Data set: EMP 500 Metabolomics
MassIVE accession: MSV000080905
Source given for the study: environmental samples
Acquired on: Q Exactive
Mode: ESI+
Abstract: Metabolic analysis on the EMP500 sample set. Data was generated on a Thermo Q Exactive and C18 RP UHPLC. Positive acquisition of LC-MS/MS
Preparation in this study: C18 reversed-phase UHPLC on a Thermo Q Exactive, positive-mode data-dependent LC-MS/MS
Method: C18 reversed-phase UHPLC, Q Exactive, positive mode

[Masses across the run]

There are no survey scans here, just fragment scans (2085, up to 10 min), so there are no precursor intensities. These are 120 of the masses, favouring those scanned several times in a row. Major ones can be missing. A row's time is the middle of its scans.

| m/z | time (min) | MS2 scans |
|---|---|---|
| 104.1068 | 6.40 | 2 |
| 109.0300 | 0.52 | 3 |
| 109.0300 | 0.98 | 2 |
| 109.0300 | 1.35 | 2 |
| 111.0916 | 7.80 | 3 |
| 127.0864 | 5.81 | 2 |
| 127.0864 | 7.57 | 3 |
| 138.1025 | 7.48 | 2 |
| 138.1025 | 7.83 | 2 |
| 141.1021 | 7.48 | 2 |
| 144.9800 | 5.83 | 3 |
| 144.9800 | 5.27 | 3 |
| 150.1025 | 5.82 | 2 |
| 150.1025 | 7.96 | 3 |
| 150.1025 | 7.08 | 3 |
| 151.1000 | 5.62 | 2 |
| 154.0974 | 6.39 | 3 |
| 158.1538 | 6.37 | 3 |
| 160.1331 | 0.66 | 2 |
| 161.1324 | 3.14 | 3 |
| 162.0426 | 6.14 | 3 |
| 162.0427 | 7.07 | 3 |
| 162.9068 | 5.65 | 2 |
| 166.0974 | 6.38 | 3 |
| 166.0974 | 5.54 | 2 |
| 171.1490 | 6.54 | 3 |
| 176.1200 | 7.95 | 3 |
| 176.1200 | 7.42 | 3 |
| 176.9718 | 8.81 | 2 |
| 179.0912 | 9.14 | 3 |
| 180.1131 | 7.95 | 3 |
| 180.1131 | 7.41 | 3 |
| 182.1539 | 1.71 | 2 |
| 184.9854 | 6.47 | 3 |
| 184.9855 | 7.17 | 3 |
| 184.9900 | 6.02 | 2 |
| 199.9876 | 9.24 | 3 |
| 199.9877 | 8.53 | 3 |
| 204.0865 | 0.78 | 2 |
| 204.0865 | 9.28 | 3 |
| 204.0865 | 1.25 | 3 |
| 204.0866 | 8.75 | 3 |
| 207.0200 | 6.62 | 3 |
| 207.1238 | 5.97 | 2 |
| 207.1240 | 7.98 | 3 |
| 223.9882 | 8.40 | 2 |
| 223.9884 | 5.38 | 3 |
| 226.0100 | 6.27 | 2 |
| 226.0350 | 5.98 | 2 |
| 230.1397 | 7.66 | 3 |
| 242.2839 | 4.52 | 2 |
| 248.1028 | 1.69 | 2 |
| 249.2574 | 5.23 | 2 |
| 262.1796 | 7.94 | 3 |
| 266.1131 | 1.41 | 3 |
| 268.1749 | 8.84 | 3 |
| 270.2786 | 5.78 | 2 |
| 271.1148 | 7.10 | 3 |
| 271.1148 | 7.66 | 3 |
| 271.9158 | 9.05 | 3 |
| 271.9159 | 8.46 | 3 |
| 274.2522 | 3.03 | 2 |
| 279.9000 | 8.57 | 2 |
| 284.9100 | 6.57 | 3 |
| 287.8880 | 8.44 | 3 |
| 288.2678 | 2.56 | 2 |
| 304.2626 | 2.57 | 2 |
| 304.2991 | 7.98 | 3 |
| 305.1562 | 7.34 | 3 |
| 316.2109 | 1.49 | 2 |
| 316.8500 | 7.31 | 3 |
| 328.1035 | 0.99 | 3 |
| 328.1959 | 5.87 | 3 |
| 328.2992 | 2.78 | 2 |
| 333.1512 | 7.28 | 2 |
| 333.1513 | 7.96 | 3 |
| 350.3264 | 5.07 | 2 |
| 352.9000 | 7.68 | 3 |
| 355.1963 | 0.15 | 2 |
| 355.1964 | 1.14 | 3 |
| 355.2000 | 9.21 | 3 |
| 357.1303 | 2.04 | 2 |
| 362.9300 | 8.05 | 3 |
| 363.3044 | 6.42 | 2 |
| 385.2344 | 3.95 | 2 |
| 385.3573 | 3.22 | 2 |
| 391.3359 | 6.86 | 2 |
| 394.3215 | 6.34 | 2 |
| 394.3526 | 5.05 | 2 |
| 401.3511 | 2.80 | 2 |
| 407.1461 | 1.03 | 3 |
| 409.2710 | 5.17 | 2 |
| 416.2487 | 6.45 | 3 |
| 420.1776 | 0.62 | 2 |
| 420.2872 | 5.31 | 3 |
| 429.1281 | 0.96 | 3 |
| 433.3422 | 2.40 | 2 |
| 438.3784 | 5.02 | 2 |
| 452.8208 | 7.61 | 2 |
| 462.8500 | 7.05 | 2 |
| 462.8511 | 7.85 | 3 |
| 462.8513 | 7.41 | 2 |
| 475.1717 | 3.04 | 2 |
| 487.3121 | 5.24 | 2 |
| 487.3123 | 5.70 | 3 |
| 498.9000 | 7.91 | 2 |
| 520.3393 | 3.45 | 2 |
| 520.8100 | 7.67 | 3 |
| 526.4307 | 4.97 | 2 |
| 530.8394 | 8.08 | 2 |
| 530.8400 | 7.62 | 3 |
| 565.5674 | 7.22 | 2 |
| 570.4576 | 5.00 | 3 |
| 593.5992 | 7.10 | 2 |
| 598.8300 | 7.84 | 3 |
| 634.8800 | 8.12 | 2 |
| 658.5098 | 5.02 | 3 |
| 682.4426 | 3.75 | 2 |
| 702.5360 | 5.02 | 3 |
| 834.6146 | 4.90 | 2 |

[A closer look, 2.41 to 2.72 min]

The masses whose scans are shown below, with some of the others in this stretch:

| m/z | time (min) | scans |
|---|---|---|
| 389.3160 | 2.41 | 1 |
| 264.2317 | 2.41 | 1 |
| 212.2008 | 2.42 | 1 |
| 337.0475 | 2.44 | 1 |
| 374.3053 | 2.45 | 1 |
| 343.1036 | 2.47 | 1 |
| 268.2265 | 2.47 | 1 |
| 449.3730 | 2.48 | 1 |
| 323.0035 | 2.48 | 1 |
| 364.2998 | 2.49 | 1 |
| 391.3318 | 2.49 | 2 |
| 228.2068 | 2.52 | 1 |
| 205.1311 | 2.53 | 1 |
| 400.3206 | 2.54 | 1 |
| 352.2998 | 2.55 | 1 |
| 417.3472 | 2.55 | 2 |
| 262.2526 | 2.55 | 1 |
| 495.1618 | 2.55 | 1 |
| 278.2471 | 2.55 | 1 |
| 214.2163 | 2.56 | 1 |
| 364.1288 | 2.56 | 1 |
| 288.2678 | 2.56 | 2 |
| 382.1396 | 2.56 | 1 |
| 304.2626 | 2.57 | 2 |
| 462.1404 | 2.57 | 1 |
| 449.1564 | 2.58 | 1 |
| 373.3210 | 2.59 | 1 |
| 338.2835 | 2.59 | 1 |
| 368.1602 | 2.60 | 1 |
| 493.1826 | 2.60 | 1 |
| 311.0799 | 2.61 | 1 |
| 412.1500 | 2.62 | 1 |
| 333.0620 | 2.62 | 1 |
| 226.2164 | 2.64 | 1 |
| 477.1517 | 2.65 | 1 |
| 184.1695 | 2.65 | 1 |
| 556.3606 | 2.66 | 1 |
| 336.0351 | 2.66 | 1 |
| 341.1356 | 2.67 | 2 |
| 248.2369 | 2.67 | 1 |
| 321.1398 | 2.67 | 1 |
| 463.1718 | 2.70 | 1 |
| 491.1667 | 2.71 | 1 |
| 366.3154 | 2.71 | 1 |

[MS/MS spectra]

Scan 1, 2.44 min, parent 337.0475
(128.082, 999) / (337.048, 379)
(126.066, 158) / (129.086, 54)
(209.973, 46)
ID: Fragments with one fitting formula: 128.082 C5H10N3O+, 126.066 C5H8N3O+.

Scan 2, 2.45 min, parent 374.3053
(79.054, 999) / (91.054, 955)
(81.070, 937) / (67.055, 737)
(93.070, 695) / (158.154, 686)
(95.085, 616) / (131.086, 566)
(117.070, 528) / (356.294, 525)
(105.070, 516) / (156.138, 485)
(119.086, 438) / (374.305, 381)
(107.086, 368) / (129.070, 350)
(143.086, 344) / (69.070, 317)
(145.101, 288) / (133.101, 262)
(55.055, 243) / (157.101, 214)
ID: Ion formula C24H40NO2+; adduct and structure open.
Fragment ions:
  55.055 C4H7+
  67.055 C5H7+
  69.070 C5H9+
  79.054 C6H7+
  81.070 C6H9+
  91.054 C7H7+
  93.070 C7H9+
  95.085 C7H11+
  105.070 C8H9+
  107.086 C8H11+
  117.070 C9H9+
  119.086 C9H11+
  129.070 C10H9+
  131.086 C10H11+
  133.101 C10H13+
  143.086 C11H11+
  145.101 C11H13+
  156.138 C9H18NO+
  157.101 C12H13+
  158.154 C9H20NO+
  356.294 C24H38NO+ (loss of H2O)
  374.305 C24H40NO2+ (precursor)

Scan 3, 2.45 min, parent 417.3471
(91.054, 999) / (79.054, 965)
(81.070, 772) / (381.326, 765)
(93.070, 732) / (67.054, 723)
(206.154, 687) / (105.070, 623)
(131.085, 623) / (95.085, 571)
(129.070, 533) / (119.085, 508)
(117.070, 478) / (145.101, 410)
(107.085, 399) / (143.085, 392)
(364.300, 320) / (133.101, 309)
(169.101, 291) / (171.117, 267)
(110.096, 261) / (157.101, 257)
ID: Ion formula probably C26H45N2O2+.
Fragment ions:
  67.054 C5H7+
  79.054 C6H7+
  81.070 C6H9+
  91.054 C7H7+
  93.070 C7H9+
  95.085 C7H11+
  105.070 C8H9+
  107.085 C8H11+
  110.096 C7H12N+
  117.070 C9H9+
  119.085 C9H11+
  129.070 C10H9+
  131.085 C10H11+
  133.101 C10H13+
  143.085 C11H11+
  145.101 C11H13+
  157.101 C12H13+
  169.101 C13H13+
  171.117 C13H15+
  206.154 C13H20NO+
  364.300 C26H38N+ (loss of 2 H2O + NH3)
  381.326 C26H41N2+ (loss of 2 H2O)

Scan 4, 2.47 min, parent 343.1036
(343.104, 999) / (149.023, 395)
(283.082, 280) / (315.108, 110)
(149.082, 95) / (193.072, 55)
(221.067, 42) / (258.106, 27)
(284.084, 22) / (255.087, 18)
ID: Ion formula probably C16H15N4O5+.
Fragment ions:
  149.023 C8H5O3+
  149.082 C7H9N4+
  193.072 C8H9N4O2+
  221.067 C9H9N4O3+
  255.087 C13H11N4O2+ (loss of C3H4O3)
  283.082 C14H11N4O3+ (loss of C2H4O2)
  315.108 C15H15N4O4+ (loss of CO)
  343.104 C16H15N4O5+ (precursor)

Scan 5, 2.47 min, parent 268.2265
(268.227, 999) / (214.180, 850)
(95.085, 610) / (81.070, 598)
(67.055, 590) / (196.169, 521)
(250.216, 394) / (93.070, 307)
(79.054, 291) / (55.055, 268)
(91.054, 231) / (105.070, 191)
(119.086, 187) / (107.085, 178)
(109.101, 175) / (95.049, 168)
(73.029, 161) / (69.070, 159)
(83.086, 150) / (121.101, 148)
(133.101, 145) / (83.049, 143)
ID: Ion formula C16H30NO2+; adduct and structure open.
Fragment ions:
  55.055 C4H7+
  67.055 C5H7+
  69.070 C5H9+
  73.029 C3H5O2+
  79.054 C6H7+
  81.070 C6H9+
  83.049 C5H7O+
  83.086 C6H11+
  91.054 C7H7+
  93.070 C7H9+
  95.049 C6H7O+
  95.085 C7H11+
  105.070 C8H9+
  107.085 C8H11+
  109.101 C8H13+
  119.086 C9H11+
  121.101 C9H13+
  133.101 C10H13+
  196.169 C12H22NO+ (loss of C4H8O)
  214.180 C12H24NO2+ (loss of C4H6)
  250.216 C16H28NO+ (loss of H2O)
  268.227 C16H30NO2+ (precursor)

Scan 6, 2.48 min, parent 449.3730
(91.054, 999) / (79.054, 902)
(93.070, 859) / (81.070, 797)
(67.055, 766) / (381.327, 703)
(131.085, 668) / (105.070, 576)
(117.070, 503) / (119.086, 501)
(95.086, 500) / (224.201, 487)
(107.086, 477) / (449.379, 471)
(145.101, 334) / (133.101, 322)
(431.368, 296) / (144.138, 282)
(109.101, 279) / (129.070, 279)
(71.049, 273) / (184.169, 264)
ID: Formula candidates: C27H49N2O3+, score 0.76. If right, neutral C27H48N2O3, [M+H]+. Assuming C27H49N2O3+: fragment formulas: 381.327 C26H41N2+, 224.201 C14H26NO+, 184.169 C11H22NO+, 145.101 C11H13+, 144.138 C8H18NO+, 133.101 C10H13+, 131.085 C10H11+, 129.070 C10H9+, 119.086 C9H11+, 117.070 C9H9+, 109.101 C8H13+, 107.086 C8H11+, 105.070 C8H9+, 95.086 C7H11+, 93.070 C7H9+, 91.054 C7H7+, 81.070 C6H9+, 79.054 C6H7+, 71.049 C4H7O+, 67.055 C5H7+.

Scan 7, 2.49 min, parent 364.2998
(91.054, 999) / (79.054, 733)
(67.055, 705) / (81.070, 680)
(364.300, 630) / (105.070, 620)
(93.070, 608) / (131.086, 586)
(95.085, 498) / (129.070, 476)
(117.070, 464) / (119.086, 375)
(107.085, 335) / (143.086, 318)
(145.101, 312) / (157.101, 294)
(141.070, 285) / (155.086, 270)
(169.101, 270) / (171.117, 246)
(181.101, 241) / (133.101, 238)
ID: Formula candidates: C26H38N+, score 0.88. Assuming C26H38N+: assigned product ions: 181.101 C14H13+, 171.117 C13H15+, 169.101 C13H13+, 157.101 C12H13+, 155.086 C12H11+, 145.101 C11H13+, 143.086 C11H11+, 141.070 C11H9+, 133.101 C10H13+, 131.086 C10H11+, 129.070 C10H9+, 119.086 C9H11+, 117.070 C9H9+, 107.085 C8H11+, 105.070 C8H9+, 95.085 C7H11+, 93.070 C7H9+, 91.054 C7H7+, 81.070 C6H9+, 79.054 C6H7+, 67.055 C5H7+.

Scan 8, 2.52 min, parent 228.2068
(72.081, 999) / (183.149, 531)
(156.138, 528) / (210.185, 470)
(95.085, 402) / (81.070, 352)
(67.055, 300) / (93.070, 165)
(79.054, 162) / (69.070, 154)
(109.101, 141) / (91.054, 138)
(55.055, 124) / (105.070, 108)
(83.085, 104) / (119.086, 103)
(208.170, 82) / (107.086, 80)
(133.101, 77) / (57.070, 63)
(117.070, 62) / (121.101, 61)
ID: Ion formula C12H26N3O+; adduct and structure open. This scan alone may not settle the call.
Fragment ions:
  55.055 C4H7+
  57.070 C4H9+
  67.055 C5H7+
  69.070 C5H9+
  72.081 C4H10N+
  79.054 C6H7+
  81.070 C6H9+
  83.085 C6H11+
  91.054 C7H7+
  93.070 C7H9+
  95.085 C7H11+
  105.070 C8H9+
  107.086 C8H11+
  109.101 C8H13+
  117.070 C9H9+
  119.086 C9H11+
  121.101 C9H13+
  156.138 C9H18NO+ (loss of C3H8N2)
  183.149 C10H19N2O+ (loss of C2H7N)

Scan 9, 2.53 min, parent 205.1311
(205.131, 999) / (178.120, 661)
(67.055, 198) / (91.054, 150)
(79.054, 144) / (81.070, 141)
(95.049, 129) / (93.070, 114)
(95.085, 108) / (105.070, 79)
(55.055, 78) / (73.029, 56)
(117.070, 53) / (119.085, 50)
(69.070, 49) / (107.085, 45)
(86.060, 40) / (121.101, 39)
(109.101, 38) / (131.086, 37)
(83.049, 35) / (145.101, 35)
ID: Ion formula probably C10H18N2NaO+. This scan alone may not settle the call.
Fragment ions:
  55.055 C4H7+
  67.055 C5H7+
  69.070 C5H9+
  79.054 C6H7+
  81.070 C6H9+
  83.049 C5H7O+
  86.060 C4H8NO+
  91.054 C7H7+
  93.070 C7H9+
  95.049 C6H7O+
  95.085 C7H11+
  105.070 C8H9+
  107.085 C8H11+ (loss of C2H7N2NaO)
  109.101 C8H13+ (loss of C2H5N2NaO)
  117.070 C9H9+
  119.085 C9H11+
  121.101 C9H13+ (loss of CH5N2NaO)
  131.086 C10H11+
  178.120 C9H17NNaO+ (loss of HCN)
  205.131 C10H18N2NaO+ (precursor)

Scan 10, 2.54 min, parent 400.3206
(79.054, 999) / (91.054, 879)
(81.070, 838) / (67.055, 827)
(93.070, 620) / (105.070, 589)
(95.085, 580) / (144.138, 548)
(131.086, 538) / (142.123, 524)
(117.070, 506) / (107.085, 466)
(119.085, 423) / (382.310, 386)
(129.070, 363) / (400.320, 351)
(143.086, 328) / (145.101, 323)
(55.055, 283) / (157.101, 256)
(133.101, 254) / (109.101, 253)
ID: Ion formula C26H42NO2+; adduct and structure open.
Fragment ions:
  55.055 C4H7+
  67.055 C5H7+
  79.054 C6H7+
  81.070 C6H9+
  91.054 C7H7+
  93.070 C7H9+
  95.085 C7H11+
  105.070 C8H9+
  107.085 C8H11+
  109.101 C8H13+
  117.070 C9H9+
  119.085 C9H11+
  129.070 C10H9+
  131.086 C10H11+
  133.101 C10H13+
  142.123 C8H16NO+
  143.086 C11H11+
  144.138 C8H18NO+
  145.101 C11H13+
  157.101 C12H13+
  382.310 C26H40NO+ (loss of H2O)
  400.320 C26H42NO2+ (precursor)

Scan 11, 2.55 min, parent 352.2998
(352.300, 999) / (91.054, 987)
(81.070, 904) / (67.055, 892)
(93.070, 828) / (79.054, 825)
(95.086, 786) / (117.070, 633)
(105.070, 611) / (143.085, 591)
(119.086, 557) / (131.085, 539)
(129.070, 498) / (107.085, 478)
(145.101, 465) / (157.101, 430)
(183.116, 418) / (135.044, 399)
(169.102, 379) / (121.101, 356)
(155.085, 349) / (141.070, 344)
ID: Formula candidates: C25H38N+, score 0.89. Assuming C25H38N+: assigned product ions: 183.116 C14H15+, 169.102 C13H13+, 157.101 C12H13+, 155.085 C12H11+, 145.101 C11H13+, 143.085 C11H11+, 141.070 C11H9+, 131.085 C10H11+, 129.070 C10H9+, 121.101 C9H13+, 119.086 C9H11+, 117.070 C9H9+, 107.085 C8H11+, 105.070 C8H9+, 95.086 C7H11+, 93.070 C7H9+, 91.054 C7H7+, 81.070 C6H9+, 79.054 C6H7+, 67.055 C5H7+.

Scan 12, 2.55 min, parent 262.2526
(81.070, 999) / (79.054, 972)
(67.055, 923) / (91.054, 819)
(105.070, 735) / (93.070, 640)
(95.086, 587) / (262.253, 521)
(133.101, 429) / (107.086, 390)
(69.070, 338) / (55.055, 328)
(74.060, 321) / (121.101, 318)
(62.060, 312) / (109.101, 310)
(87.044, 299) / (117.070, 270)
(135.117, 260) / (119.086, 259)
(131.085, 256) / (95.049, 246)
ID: Ion formula C18H32N+; adduct and structure open.
Possible structures for C18H31N [M+H]+ (probability):
  octadeca-6,9,12,15-tetraen-1-amine, CCC=CCC=CCC=CCC=CCCCCCN 0.21
  something else 0.79
Fragment ions:
  55.055 C4H7+
  67.055 C5H7+
  69.070 C5H9+
  79.054 C6H7+
  81.070 C6H9+
  91.054 C7H7+
  93.070 C7H9+
  95.086 C7H11+
  105.070 C8H9+
  107.086 C8H11+
  109.101 C8H13+
  117.070 C9H9+
  119.086 C9H11+
  121.101 C9H13+
  131.085 C10H11+
  133.101 C10H13+
  135.117 C10H15+
  262.253 C18H32N+ (precursor)

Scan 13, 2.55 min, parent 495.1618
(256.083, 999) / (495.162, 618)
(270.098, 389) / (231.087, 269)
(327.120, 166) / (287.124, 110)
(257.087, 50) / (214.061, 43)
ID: Ion formula probably C25H28NaO9+. This ion alone may not settle the call. Some main peaks are unassigned, so the spectrum may be mixed.

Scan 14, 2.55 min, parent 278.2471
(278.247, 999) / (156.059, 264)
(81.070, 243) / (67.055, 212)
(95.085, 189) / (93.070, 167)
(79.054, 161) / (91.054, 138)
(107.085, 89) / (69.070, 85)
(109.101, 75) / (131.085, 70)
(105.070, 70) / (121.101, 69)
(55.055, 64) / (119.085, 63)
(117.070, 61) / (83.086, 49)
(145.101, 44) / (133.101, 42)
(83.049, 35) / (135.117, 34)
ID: Ion formula C18H32NO+; adduct and structure open.
Fragment ions:
  55.055 C4H7+
  67.055 C5H7+
  69.070 C5H9+
  79.054 C6H7+
  81.070 C6H9+
  83.049 C5H7O+
  83.086 C6H11+
  91.054 C7H7+
  93.070 C7H9+
  95.085 C7H11+
  105.070 C8H9+
  107.085 C8H11+
  109.101 C8H13+
  117.070 C9H9+
  119.085 C9H11+
  121.101 C9H13+
  131.085 C10H11+
  133.101 C10H13+
  135.117 C10H15+
  145.101 C11H13+
  278.247 C18H32NO+ (precursor)

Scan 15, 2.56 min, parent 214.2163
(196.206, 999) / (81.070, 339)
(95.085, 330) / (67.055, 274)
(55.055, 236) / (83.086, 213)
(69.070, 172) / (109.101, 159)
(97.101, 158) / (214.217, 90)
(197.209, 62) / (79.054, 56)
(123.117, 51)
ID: Likely formula C13H27NO ([M+H]+, ion C13H28NO+).
Fragment ions:
  55.055 C4H7+
  67.055 C5H7+
  69.070 C5H9+
  79.054 C6H7+
  81.070 C6H9+
  83.086 C6H11+
  95.085 C7H11+
  97.101 C7H13+
  109.101 C8H13+
  196.206 C13H26N+ (loss of H2O)
  214.217 C13H28NO+ (precursor)

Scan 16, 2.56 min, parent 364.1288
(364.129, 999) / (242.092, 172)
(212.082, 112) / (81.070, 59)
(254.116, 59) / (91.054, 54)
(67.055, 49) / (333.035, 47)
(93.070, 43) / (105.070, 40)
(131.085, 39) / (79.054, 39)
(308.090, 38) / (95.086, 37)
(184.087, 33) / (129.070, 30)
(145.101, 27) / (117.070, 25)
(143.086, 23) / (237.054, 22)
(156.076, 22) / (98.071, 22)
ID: Ion formula C20H18N3O4+; adduct and structure open. This ion alone may not settle the call.
Fragment ions:
  67.055 C5H7+
  79.054 C6H7+
  81.070 C6H9+
  91.054 C7H7+
  93.070 C7H9+
  95.086 C7H11+
  98.071 C4H8N3+
  105.070 C8H9+
  117.070 C9H9+
  129.070 C10H9+
  131.085 C10H11+
  143.086 C11H11+
  145.101 C11H13+
  156.076 C6H10N3O2+
  184.087 C11H10N3+
  212.082 C12H10N3O+
  237.054 C15H9O3+
  242.092 C13H12N3O2+
  254.116 C16H16NO2+
  308.090 C18H14NO4+ (loss of C2H4N2)
  364.129 C20H18N3O4+ (precursor)

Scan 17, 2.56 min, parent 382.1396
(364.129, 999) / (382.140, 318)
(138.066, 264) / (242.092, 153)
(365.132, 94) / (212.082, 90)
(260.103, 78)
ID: Likely formula C20H19N3O5 ([M+H]+, ion C20H20N3O5+). Likely class: Benzodioxoles.
Fragment ions:
  138.066 C6H8N3O+
  212.082 C12H10N3O+
  242.092 C13H12N3O2+
  260.103 C13H14N3O3+
  364.129 C20H18N3O4+ (loss of H2O)
  382.140 C20H20N3O5+ (precursor)

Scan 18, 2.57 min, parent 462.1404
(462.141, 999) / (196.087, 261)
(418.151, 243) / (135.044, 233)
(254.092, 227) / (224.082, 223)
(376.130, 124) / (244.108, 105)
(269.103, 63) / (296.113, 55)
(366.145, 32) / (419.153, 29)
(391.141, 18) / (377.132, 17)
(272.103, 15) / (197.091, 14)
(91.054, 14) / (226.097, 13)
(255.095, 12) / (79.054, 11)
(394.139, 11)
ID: Losses from the precursor: CO2 to 418.151. Fragments with one fitting formula: 91.054 C7H7+.

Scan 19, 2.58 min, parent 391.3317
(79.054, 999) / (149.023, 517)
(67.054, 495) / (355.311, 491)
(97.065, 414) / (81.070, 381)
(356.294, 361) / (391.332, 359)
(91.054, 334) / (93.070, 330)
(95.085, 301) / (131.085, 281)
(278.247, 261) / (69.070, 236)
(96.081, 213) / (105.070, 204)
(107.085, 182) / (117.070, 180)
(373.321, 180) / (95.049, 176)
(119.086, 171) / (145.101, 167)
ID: Ion formula probably C24H43N2O2+. This ion alone may not settle the call.
Fragment ions:
  67.054 C5H7+
  69.070 C5H9+
  79.054 C6H7+
  81.070 C6H9+
  91.054 C7H7+
  93.070 C7H9+
  95.049 C6H7O+
  95.085 C7H11+
  96.081 C6H10N+
  97.065 C6H9O+
  105.070 C8H9+
  107.085 C8H11+
  117.070 C9H9+
  119.086 C9H11+
  131.085 C10H11+
  145.101 C11H13+
  278.247 C18H32NO+
  355.311 C24H39N2+ (loss of 2 H2O)
  356.294 C24H38NO+ (loss of H2O + NH3)
  373.321 C24H41N2O+ (loss of H2O)
  391.332 C24H43N2O2+ (precursor)

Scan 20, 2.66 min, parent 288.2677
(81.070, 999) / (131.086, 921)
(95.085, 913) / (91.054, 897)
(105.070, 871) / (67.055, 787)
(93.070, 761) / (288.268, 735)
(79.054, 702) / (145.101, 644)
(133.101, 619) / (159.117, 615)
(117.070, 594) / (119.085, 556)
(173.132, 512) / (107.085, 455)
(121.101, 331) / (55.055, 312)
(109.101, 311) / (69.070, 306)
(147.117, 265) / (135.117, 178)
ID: Ion formula C20H34N+; adduct and structure open.
Possible structures for C20H33N [M+H]+ (probability):
  icosa-5,8,11,14,17-pentaen-1-amine, CCC=CCC=CCC=CCC=CCC=CCCCCN 0.25
  something else 0.75
Fragment ions:
  55.055 C4H7+
  67.055 C5H7+
  69.070 C5H9+
  79.054 C6H7+
  81.070 C6H9+
  91.054 C7H7+
  93.070 C7H9+
  95.085 C7H11+
  105.070 C8H9+
  107.085 C8H11+
  109.101 C8H13+
  117.070 C9H9+
  119.085 C9H11+
  121.101 C9H13+
  131.086 C10H11+
  133.101 C10H13+
  135.117 C10H15+
  145.101 C11H13+
  147.117 C11H15+
  159.117 C12H15+
  173.132 C13H17+
  288.268 C20H34N+ (precursor)

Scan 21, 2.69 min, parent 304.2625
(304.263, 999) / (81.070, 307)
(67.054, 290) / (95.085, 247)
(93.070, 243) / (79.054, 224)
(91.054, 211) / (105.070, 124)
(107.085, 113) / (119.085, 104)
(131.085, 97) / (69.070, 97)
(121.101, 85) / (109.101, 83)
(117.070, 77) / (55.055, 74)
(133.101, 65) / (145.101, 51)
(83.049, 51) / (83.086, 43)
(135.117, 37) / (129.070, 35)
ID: Ion formula C20H34NO+; adduct and structure open.
Fragment ions:
  55.055 C4H7+
  67.054 C5H7+
  69.070 C5H9+
  79.054 C6H7+
  81.070 C6H9+
  83.049 C5H7O+
  83.086 C6H11+
  91.054 C7H7+
  93.070 C7H9+
  95.085 C7H11+
  105.070 C8H9+
  107.085 C8H11+
  109.101 C8H13+
  117.070 C9H9+
  119.085 C9H11+
  121.101 C9H13+
  129.070 C10H9+
  131.085 C10H11+
  133.101 C10H13+
  135.117 C10H15+
  145.101 C11H13+
  304.263 C20H34NO+ (precursor)

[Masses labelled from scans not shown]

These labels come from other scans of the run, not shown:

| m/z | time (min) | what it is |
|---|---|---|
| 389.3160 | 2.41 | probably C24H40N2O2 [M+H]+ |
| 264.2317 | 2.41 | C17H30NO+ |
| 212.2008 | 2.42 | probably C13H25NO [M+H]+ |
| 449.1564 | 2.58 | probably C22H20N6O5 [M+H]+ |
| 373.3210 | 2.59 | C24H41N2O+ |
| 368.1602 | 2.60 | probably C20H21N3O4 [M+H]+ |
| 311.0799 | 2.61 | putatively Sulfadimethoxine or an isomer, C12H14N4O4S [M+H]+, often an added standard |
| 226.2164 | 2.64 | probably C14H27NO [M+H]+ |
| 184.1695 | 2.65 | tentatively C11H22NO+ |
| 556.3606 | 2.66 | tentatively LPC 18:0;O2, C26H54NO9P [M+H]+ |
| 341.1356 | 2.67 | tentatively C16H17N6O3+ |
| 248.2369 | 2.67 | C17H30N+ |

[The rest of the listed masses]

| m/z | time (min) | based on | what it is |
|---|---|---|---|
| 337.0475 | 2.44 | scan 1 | unassigned |
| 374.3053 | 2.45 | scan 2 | C24H40NO2+ |
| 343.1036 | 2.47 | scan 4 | tentatively C16H15N4O5+ |
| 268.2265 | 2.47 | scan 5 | C16H30NO2+ |
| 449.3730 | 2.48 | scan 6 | unassigned |
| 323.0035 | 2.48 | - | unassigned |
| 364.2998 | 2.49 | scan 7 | unassigned |
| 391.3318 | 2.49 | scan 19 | tentatively C24H43N2O2+ |
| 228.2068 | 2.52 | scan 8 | probably C12H26N3O+ |
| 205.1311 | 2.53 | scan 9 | tentatively C10H18N2NaO+ |
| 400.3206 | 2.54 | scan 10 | C26H42NO2+ |
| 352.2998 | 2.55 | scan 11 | unassigned |
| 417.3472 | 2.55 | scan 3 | tentatively C26H45N2O2+ |
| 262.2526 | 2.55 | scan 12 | C18H32N+ |
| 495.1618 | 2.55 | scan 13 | tentatively C25H28NaO9+ (the spectrum may be mixed) |
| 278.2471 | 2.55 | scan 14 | C18H32NO+ |
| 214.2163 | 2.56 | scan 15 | probably C13H27NO [M+H]+ |
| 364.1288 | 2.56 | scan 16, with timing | probably [M+H-H2O]+ of the molecule that gives 382.1396 (C20H19N3O5) |
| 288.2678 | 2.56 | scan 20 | C20H34N+ |
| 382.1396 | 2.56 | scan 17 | probably C20H19N3O5 [M+H]+ |
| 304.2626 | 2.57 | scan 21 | C20H34NO+ |
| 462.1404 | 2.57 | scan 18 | unassigned |
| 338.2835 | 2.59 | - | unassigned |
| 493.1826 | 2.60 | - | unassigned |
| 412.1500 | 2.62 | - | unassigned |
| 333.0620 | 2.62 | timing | probably [M+Na]+ of the molecule that gives 311.0799 (putatively Sulfadimethoxine or an isomer), often an added standard |
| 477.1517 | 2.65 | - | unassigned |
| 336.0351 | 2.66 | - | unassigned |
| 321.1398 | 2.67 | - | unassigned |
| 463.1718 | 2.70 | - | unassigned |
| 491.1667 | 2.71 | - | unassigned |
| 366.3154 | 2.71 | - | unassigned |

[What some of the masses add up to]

- At 2.56 min, 2 masses probably come from one molecule, C20H19N3O5: 382.1396 [M+H]+ and 364.1288 [M+H-H2O]+.
- At 2.61 min, 2 masses probably come from one molecule, putatively Sulfadimethoxine or an isomer (C12H14N4O4S), often an added standard: 311.0799 [M+H]+ and 333.0620 [M+Na]+.